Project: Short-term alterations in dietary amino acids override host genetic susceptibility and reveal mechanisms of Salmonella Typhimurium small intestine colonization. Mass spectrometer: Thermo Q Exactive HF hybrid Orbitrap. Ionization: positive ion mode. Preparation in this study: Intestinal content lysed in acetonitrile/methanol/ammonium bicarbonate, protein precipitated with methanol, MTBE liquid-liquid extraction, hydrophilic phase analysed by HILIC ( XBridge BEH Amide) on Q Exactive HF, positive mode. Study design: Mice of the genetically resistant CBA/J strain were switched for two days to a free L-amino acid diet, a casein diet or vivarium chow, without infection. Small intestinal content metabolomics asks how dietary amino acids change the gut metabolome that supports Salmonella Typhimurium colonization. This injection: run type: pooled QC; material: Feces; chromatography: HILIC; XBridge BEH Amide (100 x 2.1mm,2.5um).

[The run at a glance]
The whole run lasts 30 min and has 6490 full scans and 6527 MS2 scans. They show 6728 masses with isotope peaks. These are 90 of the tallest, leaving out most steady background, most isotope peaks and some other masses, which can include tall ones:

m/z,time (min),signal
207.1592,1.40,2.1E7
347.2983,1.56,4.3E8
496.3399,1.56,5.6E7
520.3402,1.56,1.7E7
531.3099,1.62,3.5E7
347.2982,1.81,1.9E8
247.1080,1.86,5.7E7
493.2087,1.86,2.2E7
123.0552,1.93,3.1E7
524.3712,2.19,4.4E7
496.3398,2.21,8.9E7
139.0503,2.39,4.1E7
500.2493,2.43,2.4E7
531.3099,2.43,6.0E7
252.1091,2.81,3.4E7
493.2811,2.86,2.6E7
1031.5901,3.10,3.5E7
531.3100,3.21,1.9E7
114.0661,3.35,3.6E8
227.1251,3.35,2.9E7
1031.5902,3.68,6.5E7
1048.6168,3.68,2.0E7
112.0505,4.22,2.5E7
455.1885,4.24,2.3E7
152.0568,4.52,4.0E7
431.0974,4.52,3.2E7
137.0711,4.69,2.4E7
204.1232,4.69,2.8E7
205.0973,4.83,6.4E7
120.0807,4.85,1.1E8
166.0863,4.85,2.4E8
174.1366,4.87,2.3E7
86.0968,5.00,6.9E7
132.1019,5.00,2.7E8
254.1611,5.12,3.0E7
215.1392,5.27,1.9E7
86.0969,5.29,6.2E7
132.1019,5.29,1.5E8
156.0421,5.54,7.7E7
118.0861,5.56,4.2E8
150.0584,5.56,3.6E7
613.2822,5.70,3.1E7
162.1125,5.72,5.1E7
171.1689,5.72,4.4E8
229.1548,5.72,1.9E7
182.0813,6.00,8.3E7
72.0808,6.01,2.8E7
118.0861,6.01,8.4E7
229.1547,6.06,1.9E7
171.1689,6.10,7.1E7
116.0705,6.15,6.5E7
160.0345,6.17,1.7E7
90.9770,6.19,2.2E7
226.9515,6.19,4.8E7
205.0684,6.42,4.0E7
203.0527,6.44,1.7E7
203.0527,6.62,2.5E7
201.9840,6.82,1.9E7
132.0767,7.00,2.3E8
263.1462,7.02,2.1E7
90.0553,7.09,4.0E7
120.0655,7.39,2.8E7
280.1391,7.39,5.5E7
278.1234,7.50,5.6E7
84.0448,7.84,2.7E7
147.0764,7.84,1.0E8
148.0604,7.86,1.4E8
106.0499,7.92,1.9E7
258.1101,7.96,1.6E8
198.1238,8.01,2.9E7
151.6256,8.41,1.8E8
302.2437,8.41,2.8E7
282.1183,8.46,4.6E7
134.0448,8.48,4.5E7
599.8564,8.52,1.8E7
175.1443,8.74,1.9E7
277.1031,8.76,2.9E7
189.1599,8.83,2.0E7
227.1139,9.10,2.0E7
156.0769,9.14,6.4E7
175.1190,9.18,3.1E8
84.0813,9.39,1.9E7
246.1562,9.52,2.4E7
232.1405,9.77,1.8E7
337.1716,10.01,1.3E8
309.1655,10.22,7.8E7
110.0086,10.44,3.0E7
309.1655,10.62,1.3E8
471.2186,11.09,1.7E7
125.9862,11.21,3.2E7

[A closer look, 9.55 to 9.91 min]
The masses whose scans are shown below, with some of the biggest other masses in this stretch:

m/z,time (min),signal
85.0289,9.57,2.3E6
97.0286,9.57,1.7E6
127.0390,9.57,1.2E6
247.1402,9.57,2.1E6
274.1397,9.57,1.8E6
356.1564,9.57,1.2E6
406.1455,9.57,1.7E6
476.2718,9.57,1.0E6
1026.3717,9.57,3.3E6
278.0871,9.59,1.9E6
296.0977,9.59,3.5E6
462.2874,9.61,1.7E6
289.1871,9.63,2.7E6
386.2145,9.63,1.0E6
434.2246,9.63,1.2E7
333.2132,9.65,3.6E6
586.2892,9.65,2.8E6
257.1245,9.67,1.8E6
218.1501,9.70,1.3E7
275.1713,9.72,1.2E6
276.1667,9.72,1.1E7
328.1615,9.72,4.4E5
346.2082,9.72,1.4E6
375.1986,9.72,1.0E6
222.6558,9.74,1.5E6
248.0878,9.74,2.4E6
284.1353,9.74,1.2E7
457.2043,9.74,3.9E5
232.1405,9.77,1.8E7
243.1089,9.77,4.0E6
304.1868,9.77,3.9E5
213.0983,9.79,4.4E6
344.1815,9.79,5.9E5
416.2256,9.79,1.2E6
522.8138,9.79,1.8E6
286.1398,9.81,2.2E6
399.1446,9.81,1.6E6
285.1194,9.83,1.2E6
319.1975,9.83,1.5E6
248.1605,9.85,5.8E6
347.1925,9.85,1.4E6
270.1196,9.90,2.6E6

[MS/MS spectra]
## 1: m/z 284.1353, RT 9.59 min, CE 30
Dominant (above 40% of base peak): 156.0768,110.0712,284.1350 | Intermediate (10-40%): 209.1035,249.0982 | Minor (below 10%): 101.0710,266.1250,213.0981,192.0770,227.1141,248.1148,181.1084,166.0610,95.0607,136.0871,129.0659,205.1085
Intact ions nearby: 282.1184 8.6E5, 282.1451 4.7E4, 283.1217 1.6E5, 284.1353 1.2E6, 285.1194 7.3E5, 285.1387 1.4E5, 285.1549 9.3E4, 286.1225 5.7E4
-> Ion C11H18N5O4+, likely [M+H]+ of C11H17N5O4; structure open. Confidence 0.96. Class: Carboxylic acids and derivatives.
Chance of each structure for C11H17N5O4 [M+H]+:
Histidylglutamine, NC(=O)CCC(NC(=O)C(N)Cc1c[nH]cn1)C(=O)O, p=0.10
glutaminylhistidine, NC(=O)CCC(N)C(=O)NC(Cc1cnc[nH]1)C(=O)O, p=0.04
none of these, p=0.86
Peak assignments:
101.0710 C4H9N2O+
110.0712 C5H8N3+
156.0768 C6H10N3O2+
181.1084 C8H13N4O+
192.0770 C9H10N3O2+ loss of C2H8N2O2
209.1035 C9H13N4O2+ loss of C2H5NO2
213.0981 C8H13N4O3+ loss of C3H5NO
227.1141 C9H15N4O3+ loss of C2H3NO
248.1148 C11H14N5O2+ loss of 2 H2O
249.0982 C11H13N4O3+ loss of H2O + NH3
266.1250 C11H16N5O3+ loss of H2O
284.1350 precursor

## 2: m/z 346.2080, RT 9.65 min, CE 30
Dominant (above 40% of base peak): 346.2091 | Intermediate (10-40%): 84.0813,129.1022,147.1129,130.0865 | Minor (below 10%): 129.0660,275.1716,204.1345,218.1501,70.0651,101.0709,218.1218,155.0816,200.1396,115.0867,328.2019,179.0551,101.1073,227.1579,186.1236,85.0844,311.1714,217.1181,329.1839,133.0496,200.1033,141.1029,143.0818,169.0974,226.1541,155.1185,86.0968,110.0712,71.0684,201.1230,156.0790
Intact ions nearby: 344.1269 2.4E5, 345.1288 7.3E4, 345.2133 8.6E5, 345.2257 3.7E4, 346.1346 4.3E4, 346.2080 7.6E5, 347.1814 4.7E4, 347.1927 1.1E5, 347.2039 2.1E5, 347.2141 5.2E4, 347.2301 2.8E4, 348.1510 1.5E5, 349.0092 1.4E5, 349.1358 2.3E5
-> Ion C14H28N5O5+, likely [M+H]+ of C14H27N5O5; structure open. Confidence 0.96.
Chance of each structure for C14H27N5O5 [M+H]+:
CC(N)C(=O)NCC(=O)NC(C)C(=O)NC(CCCCN)C(=O)O (in silico), p=0.18
none of these, p=0.82
Peak assignments:
70.0651 C4H8N+
84.0813 C5H10N+
101.0709 C4H9N2O+
101.1073 C5H13N2+
115.0867 C5H11N2O+
129.0660 C5H9N2O2+
129.1022 C6H13N2O+
130.0865 C6H12NO2+
133.0496 C5H9O4+
147.1129 C6H15N2O2+
155.0816 C7H11N2O2+
186.1236 C8H16N3O2+
200.1033 C8H14N3O3+
200.1396 C9H18N3O2+
204.1345 C8H18N3O3+
217.1181 C9H17N2O4+
218.1501 C9H20N3O3+
275.1716 C11H23N4O4+ loss of C3H5NO
311.1714 C14H23N4O4+ loss of H2O + NH3
346.2091 precursor

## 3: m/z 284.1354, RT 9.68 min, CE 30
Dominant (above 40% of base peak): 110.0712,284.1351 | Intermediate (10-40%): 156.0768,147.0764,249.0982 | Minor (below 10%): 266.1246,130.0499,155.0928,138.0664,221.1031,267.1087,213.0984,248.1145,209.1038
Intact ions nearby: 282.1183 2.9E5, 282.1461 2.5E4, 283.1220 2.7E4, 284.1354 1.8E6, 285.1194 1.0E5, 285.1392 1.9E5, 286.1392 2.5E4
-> Ion C11H18N5O4+, likely [M+H]+ of C11H17N5O4; structure open. Confidence 0.99. Class: Carboxylic acids and derivatives.
Chance of each structure for C11H17N5O4 [M+H]+:
Histidylglutamine, NC(=O)CCC(NC(=O)C(N)Cc1c[nH]cn1)C(=O)O, p=0.10
glutaminylhistidine, NC(=O)CCC(N)C(=O)NC(Cc1cnc[nH]1)C(=O)O, p=0.04
none of these, p=0.86
Peak assignments:
110.0712 C5H8N3+
130.0499 C5H8NO3+
147.0764 C5H11N2O3+
155.0928 C6H11N4O+
156.0768 C6H10N3O2+
249.0982 C11H13N4O3+ loss of H2O + NH3
266.1246 C11H16N5O3+ loss of H2O
284.1351 precursor

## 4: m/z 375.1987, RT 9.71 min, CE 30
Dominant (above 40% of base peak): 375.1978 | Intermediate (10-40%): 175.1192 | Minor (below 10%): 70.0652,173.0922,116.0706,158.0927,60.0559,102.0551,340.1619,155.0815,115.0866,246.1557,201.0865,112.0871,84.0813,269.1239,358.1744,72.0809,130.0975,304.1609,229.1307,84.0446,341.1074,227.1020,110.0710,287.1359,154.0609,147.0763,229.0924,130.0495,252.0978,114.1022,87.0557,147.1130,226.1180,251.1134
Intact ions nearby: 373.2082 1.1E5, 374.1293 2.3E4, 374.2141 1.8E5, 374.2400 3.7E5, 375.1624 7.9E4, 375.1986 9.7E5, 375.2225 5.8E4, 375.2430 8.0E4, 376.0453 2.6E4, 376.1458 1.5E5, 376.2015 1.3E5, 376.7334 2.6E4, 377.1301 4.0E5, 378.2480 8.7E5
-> Ion C14H27N6O6+, likely [M+H]+ of C14H26N6O6; structure open. Confidence 1.00.
Peak assignments:
70.0652 C4H8N+
72.0809 C4H10N+
84.0446 C4H6NO+
84.0813 C5H10N+
102.0551 C4H8NO2+
110.0710 C5H8N3+
112.0871 C5H10N3+
114.1022 C5H12N3+
115.0866 C5H11N2O+
116.0706 C5H10NO2+
130.0495 C5H8NO3+
130.0975 C5H12N3O+
147.0763 C5H11N2O3+
154.0609 C6H8N3O2+
155.0815 C7H11N2O2+
158.0927 C6H12N3O2+
173.0922 C7H13N2O3+
175.1192 C6H15N4O2+
201.0865 C8H13N2O4+
227.1020 C10H15N2O4+
229.0924 C8H13N4O4+
246.1557 C9H20N5O3+
252.0978 C11H14N3O4+
269.1239 C11H17N4O4+
287.1359 C11H19N4O5+ loss of C3H8N2O
304.1609 C11H22N5O5+ loss of C3H5NO
340.1619 C14H22N5O5+ loss of H2O + NH3
375.1978 precursor

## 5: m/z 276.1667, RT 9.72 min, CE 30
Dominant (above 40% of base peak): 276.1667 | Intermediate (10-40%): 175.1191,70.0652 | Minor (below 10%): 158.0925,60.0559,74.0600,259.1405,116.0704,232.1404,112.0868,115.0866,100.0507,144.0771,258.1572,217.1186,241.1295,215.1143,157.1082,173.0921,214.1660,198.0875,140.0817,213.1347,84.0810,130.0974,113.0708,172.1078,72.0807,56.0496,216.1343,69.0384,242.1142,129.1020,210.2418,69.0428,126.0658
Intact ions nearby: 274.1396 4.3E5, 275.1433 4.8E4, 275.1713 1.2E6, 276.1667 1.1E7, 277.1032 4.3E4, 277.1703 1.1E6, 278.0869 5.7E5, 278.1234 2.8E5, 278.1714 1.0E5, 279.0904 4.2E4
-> Level 3: related to the [M+H]+ ion of Valylarginine, CC(C)C(N)C(=O)NC(CCCN=C(N)N)C(=O)O, with +O -CH2 (+1.9793 Da). So [M+H]+ of C10H21N5O4. Treat the relationship as a lead only.
Peak assignments:
70.0652 C4H8N+
72.0807 C4H10N+
74.0600 C3H8NO+
84.0810 C5H10N+
112.0868 C5H10N3+
113.0708 C5H9N2O+
115.0866 C5H11N2O+
116.0704 C5H10NO2+
129.1020 C6H13N2O+
130.0974 C5H12N3O+
140.0817 C6H10N3O+
144.0771 C5H10N3O2+
157.1082 C6H13N4O+
158.0925 C6H12N3O2+
175.1191 C6H15N4O2+
213.1347 C9H17N4O2+ loss of CH5NO2
216.1343 C9H18N3O3+ loss of CH4N2O
217.1186 C9H17N2O4+ loss of CH5N3
241.1295 C10H17N4O3+ loss of H2O + NH3
258.1572 C10H20N5O3+ loss of H2O
259.1405 C10H19N4O4+ loss of NH3
276.1667 precursor

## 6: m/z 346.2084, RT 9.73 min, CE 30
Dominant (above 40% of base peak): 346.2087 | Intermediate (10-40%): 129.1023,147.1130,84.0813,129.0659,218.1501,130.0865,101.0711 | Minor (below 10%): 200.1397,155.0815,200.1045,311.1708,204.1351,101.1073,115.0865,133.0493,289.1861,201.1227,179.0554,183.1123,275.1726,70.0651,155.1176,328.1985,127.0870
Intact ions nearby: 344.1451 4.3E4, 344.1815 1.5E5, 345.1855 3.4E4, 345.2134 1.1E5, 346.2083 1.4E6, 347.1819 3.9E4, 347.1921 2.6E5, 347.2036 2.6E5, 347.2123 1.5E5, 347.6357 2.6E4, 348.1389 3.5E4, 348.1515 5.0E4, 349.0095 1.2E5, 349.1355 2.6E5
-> Ion C14H28N5O5+, likely [M+H]+ of C14H27N5O5; structure open. Confidence 0.97.
Chance of each structure for C14H27N5O5 [M+H]+:
CC(N)C(=O)NCC(=O)NC(C)C(=O)NC(CCCCN)C(=O)O (in silico), p=0.18
none of these, p=0.82
Peak assignments:
84.0813 C5H10N+
101.0711 C4H9N2O+
101.1073 C5H13N2+
115.0865 C5H11N2O+
129.0659 C5H9N2O2+
129.1023 C6H13N2O+
130.0865 C6H12NO2+
133.0493 C5H9O4+
147.1130 C6H15N2O2+
155.0815 C7H11N2O2+
200.1397 C9H18N3O2+
201.1227 C9H17N2O3+
204.1351 C8H18N3O3+
218.1501 C9H20N3O3+
311.1708 C14H23N4O4+ loss of H2O + NH3
346.2087 precursor

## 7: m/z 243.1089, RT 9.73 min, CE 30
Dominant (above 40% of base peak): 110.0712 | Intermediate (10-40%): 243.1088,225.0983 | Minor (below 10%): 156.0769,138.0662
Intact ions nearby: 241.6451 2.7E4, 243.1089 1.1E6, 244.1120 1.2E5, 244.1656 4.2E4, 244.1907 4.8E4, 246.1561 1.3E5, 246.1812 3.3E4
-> Ion formula C9H15N4O4+; adduct and structure open. Confidence 1.00. Class: Carboxylic acids and derivatives.
Peak assignments:
110.0712 C5H8N3+
156.0769 C6H10N3O2+ loss of C3H5NO2
225.0983 C9H13N4O3+ loss of H2O
243.1088 precursor

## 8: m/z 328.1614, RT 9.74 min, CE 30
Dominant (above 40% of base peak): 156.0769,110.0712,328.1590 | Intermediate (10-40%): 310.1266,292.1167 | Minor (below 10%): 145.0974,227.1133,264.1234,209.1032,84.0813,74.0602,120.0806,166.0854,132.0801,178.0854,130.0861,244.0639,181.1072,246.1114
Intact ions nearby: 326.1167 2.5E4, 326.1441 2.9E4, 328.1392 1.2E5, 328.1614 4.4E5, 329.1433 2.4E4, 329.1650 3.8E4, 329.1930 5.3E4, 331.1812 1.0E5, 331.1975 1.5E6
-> Ranked ion formulas (unconfirmed): C13H22N5O5+ 0.51. The first would be C13H21N5O5 as [M+H]+. Assuming C13H22N5O5+: fragments: 227.1133 C9H15N4O3+, 209.1032 C9H13N4O2+, 156.0769 C6H10N3O2+, 145.0974 C6H13N2O2+, 120.0806 C8H10N+, 110.0712 C5H8N3+, 84.0813 C5H10N+, 74.0602 C3H8NO+. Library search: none. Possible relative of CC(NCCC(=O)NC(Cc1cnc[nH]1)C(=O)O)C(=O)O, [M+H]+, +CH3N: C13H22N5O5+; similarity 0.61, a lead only.

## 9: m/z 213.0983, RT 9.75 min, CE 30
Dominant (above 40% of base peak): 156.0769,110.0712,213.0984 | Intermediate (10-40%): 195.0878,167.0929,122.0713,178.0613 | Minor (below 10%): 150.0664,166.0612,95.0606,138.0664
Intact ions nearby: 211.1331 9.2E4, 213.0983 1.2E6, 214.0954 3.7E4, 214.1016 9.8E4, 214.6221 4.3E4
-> Likely Gly-his, NCC(=O)NC(Cc1cnc[nH]1)C(=O)O or a close isomer (C8H12N4O3, [M+H]+). Confidence 0.74. Class: Carboxylic acids and derivatives.
Peak assignments:
110.0712 C5H8N3+
122.0713 C6H8N3+ loss of C2H5NO3
150.0664 C7H8N3O+ loss of CH5NO2
156.0769 C6H10N3O2+ loss of C2H3NO
166.0612 C7H8N3O2+ loss of CH5NO
167.0929 C7H11N4O+ loss of CH2O2
178.0613 C8H8N3O2+ loss of H2O + NH3
195.0878 C8H11N4O2+ loss of H2O
213.0984 precursor

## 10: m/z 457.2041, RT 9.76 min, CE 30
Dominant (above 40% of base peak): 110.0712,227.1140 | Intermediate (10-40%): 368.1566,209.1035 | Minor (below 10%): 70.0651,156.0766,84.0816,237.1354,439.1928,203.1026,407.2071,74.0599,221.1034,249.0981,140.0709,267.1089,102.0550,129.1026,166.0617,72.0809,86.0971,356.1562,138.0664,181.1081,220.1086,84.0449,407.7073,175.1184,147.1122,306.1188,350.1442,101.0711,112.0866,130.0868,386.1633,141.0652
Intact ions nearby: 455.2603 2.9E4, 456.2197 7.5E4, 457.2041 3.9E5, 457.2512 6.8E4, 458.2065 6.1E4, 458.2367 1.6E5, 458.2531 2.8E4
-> Ranked ion formulas (unconfirmed): C18H29N6O8+ 0.66. The first would be C18H28N6O8 as [M+H]+. Assuming C18H29N6O8+: assigned product ions: 439.1928 C18H27N6O7+, 368.1566 C15H22N5O6+, 267.1089 C11H15N4O4+, 249.0981 C11H13N4O3+, 237.1354 C11H17N4O2+, 227.1140 C9H15N4O3+, 221.1034 C10H13N4O2+, 209.1035 C9H13N4O2+, 203.1026 C8H15N2O4+, 166.0617 C7H8N3O2+, 156.0766 C6H10N3O2+, 140.0709 C7H10NO2+, 129.1026 C6H13N2O+, 110.0712 C5H8N3+, 102.0550 C4H8NO2+, 86.0971 C5H12N+, 84.0816 C5H10N+, 74.0599 C3H8NO+, 72.0809 C4H10N+, 70.0651 C4H8N+. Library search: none.

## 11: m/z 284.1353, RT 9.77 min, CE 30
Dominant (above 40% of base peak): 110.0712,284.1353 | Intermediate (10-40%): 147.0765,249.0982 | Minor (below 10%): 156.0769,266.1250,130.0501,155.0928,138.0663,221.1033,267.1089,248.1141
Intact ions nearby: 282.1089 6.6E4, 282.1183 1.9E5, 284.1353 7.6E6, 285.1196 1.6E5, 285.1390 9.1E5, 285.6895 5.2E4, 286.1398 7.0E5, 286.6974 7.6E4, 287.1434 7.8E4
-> Ion C11H18N5O4+, likely [M+H]+ of C11H17N5O4; structure open. Confidence 0.97. Class: Carboxylic acids and derivatives.
Chance of each structure for C11H17N5O4 [M+H]+:
Histidylglutamine, NC(=O)CCC(NC(=O)C(N)Cc1c[nH]cn1)C(=O)O, p=0.45
none of these, p=0.55
Peak assignments:
110.0712 C5H8N3+
130.0501 C5H8NO3+
138.0663 C6H8N3O+
147.0765 C5H11N2O3+
155.0928 C6H11N4O+
156.0769 C6H10N3O2+
249.0982 C11H13N4O3+ loss of H2O + NH3
266.1250 C11H16N5O3+ loss of H2O
284.1353 precursor

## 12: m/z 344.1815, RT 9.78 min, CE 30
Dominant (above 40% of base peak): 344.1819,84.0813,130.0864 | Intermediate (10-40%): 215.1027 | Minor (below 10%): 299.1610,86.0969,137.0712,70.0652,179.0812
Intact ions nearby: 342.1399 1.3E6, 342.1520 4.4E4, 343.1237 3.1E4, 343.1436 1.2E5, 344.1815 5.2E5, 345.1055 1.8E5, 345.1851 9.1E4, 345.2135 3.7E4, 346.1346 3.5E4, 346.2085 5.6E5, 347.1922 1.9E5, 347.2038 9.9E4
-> Ion formula probably C15H26N3O6+. Confidence 0.51. Class: Carboxylic acids and derivatives.
Peak assignments:
84.0813 C5H10N+
130.0864 C6H12NO2+
215.1027 C9H15N2O4+
344.1819 precursor

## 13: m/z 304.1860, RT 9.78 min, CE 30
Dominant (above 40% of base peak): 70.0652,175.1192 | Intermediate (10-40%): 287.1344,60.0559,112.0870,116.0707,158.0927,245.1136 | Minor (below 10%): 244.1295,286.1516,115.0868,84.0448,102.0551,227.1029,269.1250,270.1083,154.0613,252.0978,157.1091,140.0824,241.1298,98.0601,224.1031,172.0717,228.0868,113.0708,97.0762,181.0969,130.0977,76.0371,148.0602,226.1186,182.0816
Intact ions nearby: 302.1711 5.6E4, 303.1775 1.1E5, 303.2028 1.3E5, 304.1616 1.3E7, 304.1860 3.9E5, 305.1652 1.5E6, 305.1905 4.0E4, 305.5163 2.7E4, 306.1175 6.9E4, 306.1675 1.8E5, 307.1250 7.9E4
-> Fragments with one fitting formula: 158.0927 C6H12N3O2+, 116.0707 C5H10NO2+, 115.0868 C5H11N2O+, 112.0870 C5H10N3+, 102.0551 C4H8NO2+, 84.0448 C4H6NO+, 70.0652 C4H8N+. Often a marker: 70.0652 (proline immonium); isomers are possible. No formula scored well. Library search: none. The spectrum may be mixed.

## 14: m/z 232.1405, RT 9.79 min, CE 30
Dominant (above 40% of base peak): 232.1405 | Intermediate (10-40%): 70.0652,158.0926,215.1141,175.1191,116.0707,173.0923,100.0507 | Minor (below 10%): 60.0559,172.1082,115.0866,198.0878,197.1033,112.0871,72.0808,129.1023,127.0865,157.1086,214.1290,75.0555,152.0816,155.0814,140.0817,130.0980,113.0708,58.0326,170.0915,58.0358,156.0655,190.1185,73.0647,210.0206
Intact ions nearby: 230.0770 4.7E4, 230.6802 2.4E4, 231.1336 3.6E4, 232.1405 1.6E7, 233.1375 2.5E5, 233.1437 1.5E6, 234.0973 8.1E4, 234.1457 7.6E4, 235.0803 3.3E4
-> [M+H]+ of C8H17N5O3; a weak lead is Gly-Arg, N=C(N)NCCCC(NC(=O)CN)C(=O)O or something close to it. Confidence 0.64.
Peak assignments:
70.0652 C4H8N+
72.0808 C4H10N+
75.0555 C2H7N2O+
100.0507 C3H6N3O+
112.0871 C5H10N3+
113.0708 C5H9N2O+
115.0866 C5H11N2O+
116.0707 C5H10NO2+
127.0865 C6H11N2O+
129.1023 C6H13N2O+
130.0980 C5H12N3O+
140.0817 C6H10N3O+ loss of C2H8N2O2
152.0816 C7H10N3O+
155.0814 C7H11N2O2+ loss of CH7N3O
157.1086 C6H13N4O+ loss of C2H5NO2
158.0926 C6H12N3O2+ loss of C2H6N2O
172.1082 C7H14N3O2+ loss of CH4N2O
173.0923 C7H13N2O3+ loss of CH5N3
175.1191 C6H15N4O2+ loss of C2H3NO
190.1185 C7H16N3O3+ loss of CH2N2
197.1033 C8H13N4O2+ loss of H2O + NH3
215.1141 C8H15N4O3+ loss of NH3
232.1405 precursor

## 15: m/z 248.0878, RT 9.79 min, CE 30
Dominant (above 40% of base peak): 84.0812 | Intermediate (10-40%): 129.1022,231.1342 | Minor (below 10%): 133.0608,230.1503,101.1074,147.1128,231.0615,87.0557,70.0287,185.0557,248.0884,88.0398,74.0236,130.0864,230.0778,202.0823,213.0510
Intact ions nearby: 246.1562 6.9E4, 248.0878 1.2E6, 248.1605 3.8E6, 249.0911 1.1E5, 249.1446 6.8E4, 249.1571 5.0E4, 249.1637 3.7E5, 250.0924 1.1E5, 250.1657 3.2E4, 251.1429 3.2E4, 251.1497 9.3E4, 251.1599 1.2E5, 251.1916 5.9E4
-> Ion C8H14N3O6+, likely [M+H]+ of C8H13N3O6; structure open. Confidence 0.99.
Chance of each structure for C8H13N3O6 [M+H]+:
NC(=O)CC(NC(=O)CC(N)C(=O)O)C(=O)O, p=0.40
aspartylasparagine, NC(=O)CC(NC(=O)C(N)CC(=O)O)C(=O)O, p=0.17
Asn-Asp, NC(=O)CC(N)C(=O)NC(CC(=O)O)C(=O)O, p=0.06
none of these, p=0.37
Peak assignments:
70.0287 C3H4NO+
84.0812 C5H10N+
87.0557 C3H7N2O+
101.1074 C5H13N2+
129.1022 C6H13N2O+
133.0608 C4H9N2O3+
185.0557 C7H9N2O4+ loss of CH5NO2
231.0615 C8H11N2O6+ loss of NH3
248.0884 precursor

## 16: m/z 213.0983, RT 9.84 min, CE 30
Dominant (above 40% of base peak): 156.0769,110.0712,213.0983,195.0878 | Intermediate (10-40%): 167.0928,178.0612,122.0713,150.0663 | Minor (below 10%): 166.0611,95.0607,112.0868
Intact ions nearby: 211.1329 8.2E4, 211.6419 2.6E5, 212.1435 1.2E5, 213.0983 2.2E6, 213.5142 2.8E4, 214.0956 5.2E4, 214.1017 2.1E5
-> Likely Gly-his, NCC(=O)NC(Cc1cnc[nH]1)C(=O)O or a close isomer (C8H12N4O3, [M+H]+). Confidence 0.74.
Peak assignments:
110.0712 C5H8N3+
122.0713 C6H8N3+ loss of C2H5NO3
150.0663 C7H8N3O+ loss of CH5NO2
156.0769 C6H10N3O2+ loss of C2H3NO
166.0611 C7H8N3O2+ loss of CH5NO
167.0928 C7H11N4O+ loss of CH2O2
178.0612 C8H8N3O2+ loss of H2O + NH3
195.0878 C8H11N4O2+ loss of H2O
213.0983 precursor

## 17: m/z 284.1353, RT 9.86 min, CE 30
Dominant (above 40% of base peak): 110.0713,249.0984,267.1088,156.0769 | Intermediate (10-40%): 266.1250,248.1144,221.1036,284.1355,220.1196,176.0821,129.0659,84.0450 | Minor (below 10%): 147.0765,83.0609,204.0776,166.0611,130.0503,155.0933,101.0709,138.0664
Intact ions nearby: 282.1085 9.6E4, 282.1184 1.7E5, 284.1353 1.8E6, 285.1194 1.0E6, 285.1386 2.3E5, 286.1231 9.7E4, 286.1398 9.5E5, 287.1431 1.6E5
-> [M+H]+ of C11H17N5O4; a weak lead is glutaminylhistidine, NC(=O)CCC(N)C(=O)NC(Cc1cnc[nH]1)C(=O)O or something close to it. Confidence 0.50.
Peak assignments:
83.0609 C4H7N2+
84.0450 C4H6NO+
110.0713 C5H8N3+
129.0659 C5H9N2O2+
147.0765 C5H11N2O3+
156.0769 C6H10N3O2+
176.0821 C9H10N3O+
204.0776 C10H10N3O2+
220.1196 C10H14N5O+ loss of CH2O2 + H2O
221.1036 C10H13N4O2+ loss of CH5NO2
248.1144 C11H14N5O2+ loss of 2 H2O
249.0984 C11H13N4O3+ loss of H2O + NH3
266.1250 C11H16N5O3+ loss of H2O
267.1088 C11H15N4O4+ loss of NH3
284.1355 precursor

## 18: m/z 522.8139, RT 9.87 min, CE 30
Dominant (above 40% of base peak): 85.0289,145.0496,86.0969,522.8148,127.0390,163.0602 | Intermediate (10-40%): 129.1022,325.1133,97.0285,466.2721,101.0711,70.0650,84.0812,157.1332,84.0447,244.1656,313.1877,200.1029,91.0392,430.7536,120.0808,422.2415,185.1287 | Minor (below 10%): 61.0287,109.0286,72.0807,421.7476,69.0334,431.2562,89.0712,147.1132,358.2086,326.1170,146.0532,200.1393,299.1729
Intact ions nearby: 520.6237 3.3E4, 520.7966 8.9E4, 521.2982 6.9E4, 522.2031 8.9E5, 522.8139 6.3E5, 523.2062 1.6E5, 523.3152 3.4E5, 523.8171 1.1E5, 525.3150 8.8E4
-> Fragments with one fitting formula: 163.0602 C6H11O5+, 157.1332 C8H17N2O+, 147.1132 C6H15N2O2+, 145.0496 C6H9O4+, 129.1022 C6H13N2O+, 127.0390 C6H7O3+, 120.0808 C8H10N+, 109.0286 C6H5O2+, 101.0711 C4H9N2O+, 97.0285 C5H5O2+, 91.0392 C3H7O3+, 89.0712 C3H9N2O+, 86.0969 C5H12N+, 85.0289 C4H5O2+, 84.0812 C5H10N+, 84.0447 C4H6NO+, 72.0807 C4H10N+, 70.0650 C4H8N+, 69.0334 C4H5O+, 61.0287 C2H5O2+. Often a marker: 163.0602 (hexose oxonium), 86.0969 (leucine or isoleucine immonium), 84.0812 (lysine or pipecolate immonium); isomers are possible. No formula scored well. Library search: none. The spectrum may be mixed.

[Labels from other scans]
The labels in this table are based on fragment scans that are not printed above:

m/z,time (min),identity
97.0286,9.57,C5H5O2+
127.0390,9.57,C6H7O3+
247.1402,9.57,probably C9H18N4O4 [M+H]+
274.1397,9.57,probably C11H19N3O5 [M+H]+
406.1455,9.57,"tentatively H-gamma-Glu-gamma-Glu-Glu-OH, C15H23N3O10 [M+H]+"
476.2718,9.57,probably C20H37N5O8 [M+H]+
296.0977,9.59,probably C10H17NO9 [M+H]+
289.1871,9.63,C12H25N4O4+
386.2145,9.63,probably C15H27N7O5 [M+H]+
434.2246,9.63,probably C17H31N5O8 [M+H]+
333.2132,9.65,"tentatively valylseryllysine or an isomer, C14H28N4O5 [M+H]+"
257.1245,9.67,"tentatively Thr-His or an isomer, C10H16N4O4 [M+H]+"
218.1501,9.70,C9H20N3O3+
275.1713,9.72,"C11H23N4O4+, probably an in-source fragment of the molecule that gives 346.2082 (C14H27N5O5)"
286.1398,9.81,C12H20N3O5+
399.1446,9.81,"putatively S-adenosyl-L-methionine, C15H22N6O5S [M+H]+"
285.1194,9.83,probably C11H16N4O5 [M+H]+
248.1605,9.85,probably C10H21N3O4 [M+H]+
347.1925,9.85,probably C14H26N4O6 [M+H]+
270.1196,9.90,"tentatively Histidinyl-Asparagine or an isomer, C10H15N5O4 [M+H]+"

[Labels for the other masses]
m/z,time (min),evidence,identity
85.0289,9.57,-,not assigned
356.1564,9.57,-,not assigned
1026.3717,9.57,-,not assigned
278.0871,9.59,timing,probably [M+H-H2O]+ of the molecule that gives 296.0977 (C10H17NO9)
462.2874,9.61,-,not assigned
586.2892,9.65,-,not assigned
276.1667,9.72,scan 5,probably C10H21N5O4 [M+H]+
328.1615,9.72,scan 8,not assigned
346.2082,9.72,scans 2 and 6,probably C14H27N5O5 [M+H]+
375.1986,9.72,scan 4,probably C14H26N6O6 [M+H]+
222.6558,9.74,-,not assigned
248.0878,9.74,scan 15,probably C8H13N3O6 [M+H]+
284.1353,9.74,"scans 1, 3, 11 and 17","tentatively glutaminylhistidine or an isomer, C11H17N5O4 [M+H]+"
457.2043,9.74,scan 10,not assigned
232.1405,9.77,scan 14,"tentatively Gly-Arg or an isomer, C8H17N5O3 [M+H]+"
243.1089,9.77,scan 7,C9H15N4O4+
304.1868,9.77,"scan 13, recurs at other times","not assigned (perhaps background, or a peak's tail)"
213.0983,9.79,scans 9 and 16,"likely Gly-his or an isomer, C8H12N4O3 [M+H]+"
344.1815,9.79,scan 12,tentatively C15H26N3O6+
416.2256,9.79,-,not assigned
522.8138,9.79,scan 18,not assigned
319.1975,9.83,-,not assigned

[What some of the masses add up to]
- At 9.59 min, 2 masses probably come from one molecule, C10H17NO9: 296.0977 [M+H]+ and 278.0871 [M+H-H2O]+.
- At 9.72 min, 2 masses probably come from one molecule, C14H27N5O5: 346.2082 [M+H]+ and 275.1713 fragment.